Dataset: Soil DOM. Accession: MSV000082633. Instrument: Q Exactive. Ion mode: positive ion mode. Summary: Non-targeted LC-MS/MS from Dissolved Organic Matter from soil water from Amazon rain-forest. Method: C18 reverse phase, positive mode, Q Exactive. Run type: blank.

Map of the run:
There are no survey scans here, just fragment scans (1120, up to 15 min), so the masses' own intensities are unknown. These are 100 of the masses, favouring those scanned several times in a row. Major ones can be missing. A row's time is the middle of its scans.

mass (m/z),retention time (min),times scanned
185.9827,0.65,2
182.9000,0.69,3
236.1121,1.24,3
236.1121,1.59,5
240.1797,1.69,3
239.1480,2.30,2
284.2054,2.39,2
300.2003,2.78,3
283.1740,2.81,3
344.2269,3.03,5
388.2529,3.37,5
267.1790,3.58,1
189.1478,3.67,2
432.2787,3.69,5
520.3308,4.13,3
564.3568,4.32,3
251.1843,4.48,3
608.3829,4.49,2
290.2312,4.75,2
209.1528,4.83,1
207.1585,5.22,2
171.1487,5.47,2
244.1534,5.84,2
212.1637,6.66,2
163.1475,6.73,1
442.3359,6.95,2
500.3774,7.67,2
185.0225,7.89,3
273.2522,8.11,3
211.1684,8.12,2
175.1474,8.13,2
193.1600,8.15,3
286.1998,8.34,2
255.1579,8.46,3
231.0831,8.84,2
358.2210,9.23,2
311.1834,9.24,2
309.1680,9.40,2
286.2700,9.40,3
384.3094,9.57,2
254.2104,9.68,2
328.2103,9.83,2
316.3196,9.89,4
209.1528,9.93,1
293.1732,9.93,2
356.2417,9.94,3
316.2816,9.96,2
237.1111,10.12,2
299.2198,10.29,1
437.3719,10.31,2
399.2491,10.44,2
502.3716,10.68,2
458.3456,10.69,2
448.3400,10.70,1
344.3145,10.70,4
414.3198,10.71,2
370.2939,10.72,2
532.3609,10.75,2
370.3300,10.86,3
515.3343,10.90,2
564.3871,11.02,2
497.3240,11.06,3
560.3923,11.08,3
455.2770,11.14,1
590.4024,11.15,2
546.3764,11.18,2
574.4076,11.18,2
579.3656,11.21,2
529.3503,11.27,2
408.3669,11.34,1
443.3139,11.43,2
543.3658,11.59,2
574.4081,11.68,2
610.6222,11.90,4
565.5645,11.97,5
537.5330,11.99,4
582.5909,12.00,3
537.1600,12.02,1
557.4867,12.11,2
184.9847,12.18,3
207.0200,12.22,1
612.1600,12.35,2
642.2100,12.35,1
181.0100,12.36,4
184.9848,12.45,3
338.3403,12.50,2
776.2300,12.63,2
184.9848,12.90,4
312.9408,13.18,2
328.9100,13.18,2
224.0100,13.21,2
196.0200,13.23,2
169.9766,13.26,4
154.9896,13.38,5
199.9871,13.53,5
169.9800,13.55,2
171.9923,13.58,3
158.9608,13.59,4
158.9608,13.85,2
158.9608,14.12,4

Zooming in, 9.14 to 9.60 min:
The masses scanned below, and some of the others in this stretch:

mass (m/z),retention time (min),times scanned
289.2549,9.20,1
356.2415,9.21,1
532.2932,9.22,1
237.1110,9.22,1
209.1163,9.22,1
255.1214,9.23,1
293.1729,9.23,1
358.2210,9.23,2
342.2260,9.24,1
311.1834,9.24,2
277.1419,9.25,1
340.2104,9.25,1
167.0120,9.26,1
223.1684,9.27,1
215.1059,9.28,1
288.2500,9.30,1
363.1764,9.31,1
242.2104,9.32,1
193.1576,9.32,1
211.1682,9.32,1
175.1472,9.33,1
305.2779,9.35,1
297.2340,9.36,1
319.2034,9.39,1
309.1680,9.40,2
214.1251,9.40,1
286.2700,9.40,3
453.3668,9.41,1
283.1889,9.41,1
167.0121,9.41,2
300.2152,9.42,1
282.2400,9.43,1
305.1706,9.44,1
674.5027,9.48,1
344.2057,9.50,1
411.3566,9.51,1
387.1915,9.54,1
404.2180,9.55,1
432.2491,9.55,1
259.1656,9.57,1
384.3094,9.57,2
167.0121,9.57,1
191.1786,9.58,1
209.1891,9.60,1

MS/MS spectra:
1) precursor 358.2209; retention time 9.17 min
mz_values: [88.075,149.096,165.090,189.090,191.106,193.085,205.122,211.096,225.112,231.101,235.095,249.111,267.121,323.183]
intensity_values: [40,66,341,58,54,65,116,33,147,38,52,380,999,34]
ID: Ion C18H32NO6+, likely [M+NH4]+ of C18H28O6; structure open. Some main peaks are unassigned, so the spectrum may be mixed.

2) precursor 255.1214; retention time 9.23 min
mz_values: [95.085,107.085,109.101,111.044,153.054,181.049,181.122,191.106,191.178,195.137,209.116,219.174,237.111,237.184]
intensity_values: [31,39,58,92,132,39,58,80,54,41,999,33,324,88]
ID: Composition C13H19O5+; not identified further. Confidence 1.00.
Assigned peaks: m/z 109.101 C8H13+ | m/z 111.044 C6H7O2+ | m/z 153.054 C8H9O3+ | m/z 181.122 C11H17O2+ (loss of C2H2O3) | m/z 191.106 C12H15O2+ (loss of CH2O2 + H2O) | m/z 209.116 C12H17O3+ (loss of CH2O2) | m/z 237.111 C13H17O4+ (loss of H2O)

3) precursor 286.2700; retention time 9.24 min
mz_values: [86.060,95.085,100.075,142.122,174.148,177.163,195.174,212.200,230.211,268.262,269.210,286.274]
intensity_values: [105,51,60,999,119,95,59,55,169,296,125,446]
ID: Low-mass fragments fit 86.060 C4H8NO+.

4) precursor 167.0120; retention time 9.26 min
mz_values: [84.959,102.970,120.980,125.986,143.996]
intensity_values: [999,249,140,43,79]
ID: Reads as inorganic or metal-containing ion. Confidence 0.80.

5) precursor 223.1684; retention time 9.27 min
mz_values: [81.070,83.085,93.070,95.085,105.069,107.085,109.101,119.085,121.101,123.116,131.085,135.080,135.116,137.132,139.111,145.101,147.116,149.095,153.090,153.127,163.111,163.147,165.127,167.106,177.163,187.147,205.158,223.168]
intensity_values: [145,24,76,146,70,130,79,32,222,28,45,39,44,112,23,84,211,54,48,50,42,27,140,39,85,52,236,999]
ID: Composition C14H23O2+; not identified further. Confidence 1.00.
Assigned peaks: m/z 81.070 C6H9+ | m/z 83.085 C6H11+ | m/z 93.070 C7H9+ | m/z 95.085 C7H11+ | m/z 105.069 C8H9+ | m/z 107.085 C8H11+ | m/z 109.101 C8H13+ | m/z 119.085 C9H11+ | m/z 121.101 C9H13+ | m/z 123.116 C9H15+ | m/z 135.080 C9H11O+ (loss of C5H12O) | m/z 135.116 C10H15+ (loss of C4H8O2) | m/z 137.132 C10H17+ (loss of C4H6O2) | m/z 139.111 C9H15O+ (loss of C5H8O) | m/z 145.101 C11H13+ | m/z 147.116 C11H15+ (loss of C3H8O2) | m/z 149.095 C10H13O+ (loss of C4H10O) | m/z 153.090 C9H13O2+ (loss of C5H10) | m/z 153.127 C10H17O+ (loss of C4H6O) | m/z 163.111 C11H15O+ (loss of C3H8O) | m/z 163.147 C12H19+ (loss of C2H4O2) | m/z 165.127 C11H17O+ (loss of C3H6O) | m/z 167.106 C10H15O2+ (loss of C4H8) | m/z 177.163 C13H21+ (loss of CH2O2) | m/z 187.147 C14H19+ (loss of 2 H2O) | m/z 205.158 C14H21O+ (loss of H2O) | m/z 223.168 C14H23O2+ (precursor)

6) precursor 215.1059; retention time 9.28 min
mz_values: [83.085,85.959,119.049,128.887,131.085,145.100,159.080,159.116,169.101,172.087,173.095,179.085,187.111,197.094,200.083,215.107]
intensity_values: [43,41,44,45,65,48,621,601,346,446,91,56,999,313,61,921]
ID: Composition C14H15O2+; not identified further. Confidence 1.00.
Assigned peaks: m/z 83.085 C6H11+ | m/z 119.049 C8H7O+ (loss of C6H8O) | m/z 131.085 C10H11+ (loss of C4H4O2) | m/z 145.100 C11H13+ (loss of C3H2O2) | m/z 159.080 C11H11O+ (loss of C3H4O) | m/z 159.116 C12H15+ (loss of C2O2) | m/z 169.101 C13H13+ (loss of CH2O2) | m/z 172.087 C12H12O+• | m/z 173.095 C12H13O+ (loss of C2H2O) | m/z 179.085 C14H11+ (loss of 2 H2O) | m/z 187.111 C13H15O+ (loss of CO) | m/z 197.094 C14H13O+ (loss of H2O) | m/z 215.107 C14H15O2+ (precursor)

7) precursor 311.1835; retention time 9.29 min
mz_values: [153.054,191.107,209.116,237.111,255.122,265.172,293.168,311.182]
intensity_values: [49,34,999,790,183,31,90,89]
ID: Ion formula probably C17H27O5+. Confidence 0.83.
Assigned peaks: m/z 153.054 C8H9O3+ | m/z 209.116 C12H17O3+ | m/z 237.111 C13H17O4+ (loss of C4H10O) | m/z 255.122 C13H19O5+ (loss of C4H8) | m/z 311.182 C17H27O5+ (precursor)

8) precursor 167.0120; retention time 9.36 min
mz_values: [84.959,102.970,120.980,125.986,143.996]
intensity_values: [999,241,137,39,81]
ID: Reads as inorganic or metal-containing ion. Confidence 0.80.

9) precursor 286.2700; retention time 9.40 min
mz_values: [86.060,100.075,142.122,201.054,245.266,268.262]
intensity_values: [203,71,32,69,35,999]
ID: Ion C17H36NO2+, likely [M+H]+ of C17H35NO2; structure open. Confidence 0.73.
Assigned peaks: m/z 86.060 C4H8NO+ | m/z 100.075 C5H10NO+ | m/z 268.262 C17H34NO+ (loss of H2O)

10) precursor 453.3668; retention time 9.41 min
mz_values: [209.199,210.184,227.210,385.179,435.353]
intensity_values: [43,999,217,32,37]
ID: Ion formula probably C26H49N2O4+. Confidence 0.85.
Assigned peaks: m/z 209.199 C13H25N2+ | m/z 210.184 C13H24NO+ | m/z 227.210 C13H27N2O+

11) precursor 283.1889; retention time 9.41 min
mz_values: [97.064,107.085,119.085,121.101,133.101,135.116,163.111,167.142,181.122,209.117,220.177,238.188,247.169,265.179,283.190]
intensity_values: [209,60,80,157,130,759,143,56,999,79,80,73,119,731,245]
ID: Composition C16H27O4+; not identified further. Confidence 0.99.
Assigned peaks: m/z 97.064 C6H9O+ | m/z 107.085 C8H11+ | m/z 119.085 C9H11+ | m/z 121.101 C9H13+ | m/z 133.101 C10H13+ | m/z 135.116 C10H15+ | m/z 163.111 C11H15O+ | m/z 167.142 C11H19O+ | m/z 181.122 C11H17O2+ | m/z 209.117 C12H17O3+ (loss of C4H10O) | m/z 247.169 C16H23O2+ (loss of 2 H2O) | m/z 265.179 C16H25O3+ (loss of H2O) | m/z 283.190 C16H27O4+ (precursor)

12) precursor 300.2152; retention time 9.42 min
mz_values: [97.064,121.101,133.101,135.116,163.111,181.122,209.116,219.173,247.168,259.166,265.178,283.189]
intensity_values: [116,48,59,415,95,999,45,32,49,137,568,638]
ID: Composition C16H30NO4+; not identified further. Confidence 1.00.
Assigned peaks: m/z 97.064 C6H9O+ | m/z 121.101 C9H13+ | m/z 133.101 C10H13+ | m/z 135.116 C10H15+ | m/z 163.111 C11H15O+ | m/z 181.122 C11H17O2+ | m/z 247.168 C16H23O2+ (loss of 2 H2O + NH3) | m/z 265.178 C16H25O3+ (loss of H2O + NH3) | m/z 283.189 C16H27O4+ (loss of NH3)

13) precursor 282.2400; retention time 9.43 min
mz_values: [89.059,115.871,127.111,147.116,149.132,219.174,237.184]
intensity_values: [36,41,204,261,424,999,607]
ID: Ion C17H32NO2+, likely [M+NH4]+ of C17H28O2; structure open. Confidence 0.71.
Assigned peaks: m/z 127.111 C8H15O+ | m/z 147.116 C11H15+ | m/z 149.132 C11H17+ | m/z 219.174 C15H23O+ | m/z 237.184 C15H25O2+ (loss of C2H7N)

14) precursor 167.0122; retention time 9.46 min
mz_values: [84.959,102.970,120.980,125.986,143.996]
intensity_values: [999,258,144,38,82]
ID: Reads as inorganic or metal-containing ion. Confidence 0.80.

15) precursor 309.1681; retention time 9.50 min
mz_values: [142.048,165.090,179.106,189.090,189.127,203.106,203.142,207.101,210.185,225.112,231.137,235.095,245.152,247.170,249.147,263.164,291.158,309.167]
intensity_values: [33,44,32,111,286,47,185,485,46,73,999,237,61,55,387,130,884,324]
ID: Ion C17H25O5+, likely [M+H]+ of C17H24O5; structure open. Confidence 0.83.
Assigned peaks: m/z 165.090 C10H13O2+ | m/z 189.090 C12H13O2+ | m/z 189.127 C13H17O+ | m/z 203.106 C13H15O2+ | m/z 203.142 C14H19O+ | m/z 207.101 C12H15O3+ | m/z 225.112 C12H17O4+ (loss of C5H8O) | m/z 231.137 C15H19O2+ (loss of C2H6O3) | m/z 235.095 C13H15O4+ (loss of C4H10O) | m/z 245.152 C16H21O2+ (loss of CH2O2 + H2O) | m/z 249.147 C15H21O3+ (loss of C2H4O2) | m/z 263.164 C16H23O3+ (loss of CH2O2) | m/z 291.158 C17H23O4+ (loss of H2O) | m/z 309.167 C17H25O5+ (precursor)

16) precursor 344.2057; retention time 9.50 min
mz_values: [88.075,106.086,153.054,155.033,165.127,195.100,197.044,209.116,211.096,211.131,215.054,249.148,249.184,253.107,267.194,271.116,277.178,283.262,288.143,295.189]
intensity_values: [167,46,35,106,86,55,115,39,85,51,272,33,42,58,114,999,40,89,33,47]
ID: Ion formula probably C17H30NO6+. Confidence 0.60.
Assigned peaks: m/z 88.075 C4H10NO+ | m/z 106.086 C4H12NO2+ | m/z 155.033 C7H7O4+ | m/z 165.127 C11H17O+ | m/z 195.100 C11H15O3+ | m/z 211.096 C11H15O4+ | m/z 211.131 C12H19O3+ | m/z 215.054 C9H11O6+ | m/z 249.184 C16H25O2+ (loss of CH5NO4) | m/z 267.194 C16H27O3+ (loss of CH3NO3) | m/z 271.116 C13H19O6+ (loss of C4H11N)

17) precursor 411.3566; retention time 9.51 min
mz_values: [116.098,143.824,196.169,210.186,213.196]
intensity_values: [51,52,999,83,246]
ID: Ion formula probably C24H47N2O3+. Confidence 0.81.
Assigned peaks: m/z 196.169 C12H22NO+ | m/z 213.196 C12H25N2O+

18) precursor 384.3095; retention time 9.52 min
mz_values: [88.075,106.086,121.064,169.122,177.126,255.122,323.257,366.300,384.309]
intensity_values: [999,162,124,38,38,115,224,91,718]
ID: Composition C22H42NO4+; not identified further. Confidence 1.00. Class: Fatty Acyls.
Assigned peaks: m/z 88.075 C4H10NO+ | m/z 106.086 C4H12NO2+ | m/z 121.064 C8H9O+ | m/z 323.257 C20H35O3+ (loss of C2H7NO) | m/z 366.300 C22H40NO3+ (loss of H2O) | m/z 384.309 C22H42NO4+ (precursor)

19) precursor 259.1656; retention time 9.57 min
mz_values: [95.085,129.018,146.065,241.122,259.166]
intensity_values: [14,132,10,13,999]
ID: Composition C15H24NaO2+; not identified further. This ion alone may not settle the call.

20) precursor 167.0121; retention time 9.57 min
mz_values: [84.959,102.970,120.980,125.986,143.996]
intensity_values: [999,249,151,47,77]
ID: Reads as inorganic or metal-containing ion. Confidence 0.80.

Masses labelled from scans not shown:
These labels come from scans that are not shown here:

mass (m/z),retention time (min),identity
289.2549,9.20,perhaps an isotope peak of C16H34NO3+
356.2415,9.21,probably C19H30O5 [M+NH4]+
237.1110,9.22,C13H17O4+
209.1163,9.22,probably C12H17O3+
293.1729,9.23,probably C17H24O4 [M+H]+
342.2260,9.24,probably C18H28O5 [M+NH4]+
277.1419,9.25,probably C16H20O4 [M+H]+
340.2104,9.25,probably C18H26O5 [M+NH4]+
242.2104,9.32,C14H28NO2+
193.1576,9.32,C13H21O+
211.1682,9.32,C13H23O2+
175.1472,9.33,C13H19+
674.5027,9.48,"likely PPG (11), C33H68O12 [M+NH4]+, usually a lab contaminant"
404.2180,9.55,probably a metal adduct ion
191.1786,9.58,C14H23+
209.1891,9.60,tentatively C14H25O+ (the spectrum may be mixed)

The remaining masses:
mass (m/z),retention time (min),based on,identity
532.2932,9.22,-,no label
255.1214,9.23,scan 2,C13H19O5+
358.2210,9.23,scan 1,probably C18H28O6 [M+NH4]+ (the spectrum may be mixed)
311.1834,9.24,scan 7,tentatively C17H27O5+
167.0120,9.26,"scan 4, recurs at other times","probably an inorganic or metal-containing ion (perhaps background, or a peak's tail)"
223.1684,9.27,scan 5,C14H23O2+
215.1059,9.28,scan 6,C14H15O2+
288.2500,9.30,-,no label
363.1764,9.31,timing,probably [M+Na]+ of the molecule that gives 358.2210 (C18H28O6)
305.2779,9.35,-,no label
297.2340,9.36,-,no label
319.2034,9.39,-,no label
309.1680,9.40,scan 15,probably C17H24O5 [M+H]+
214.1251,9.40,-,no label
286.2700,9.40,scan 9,probably C17H35NO2 [M+H]+
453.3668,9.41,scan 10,tentatively C26H49N2O4+
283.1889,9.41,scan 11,C16H27O4+
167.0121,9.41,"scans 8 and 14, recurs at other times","probably an inorganic or metal-containing ion (perhaps background, or a peak's tail)"
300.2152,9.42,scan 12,C16H30NO4+
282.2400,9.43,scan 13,probably C17H28O2 [M+NH4]+
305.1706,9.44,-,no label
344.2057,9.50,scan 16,tentatively C17H30NO6+
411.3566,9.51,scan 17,tentatively C24H47N2O3+
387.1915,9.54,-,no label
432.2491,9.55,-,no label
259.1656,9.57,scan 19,probably C15H24NaO2+
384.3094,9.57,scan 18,C22H42NO4+
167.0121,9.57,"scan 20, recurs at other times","probably an inorganic or metal-containing ion (perhaps background, or a peak's tail)"

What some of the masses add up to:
- At 9.23 min, 2 masses probably come from one molecule, C18H28O6: 358.2210 [M+NH4]+ and 363.1764 [M+Na]+.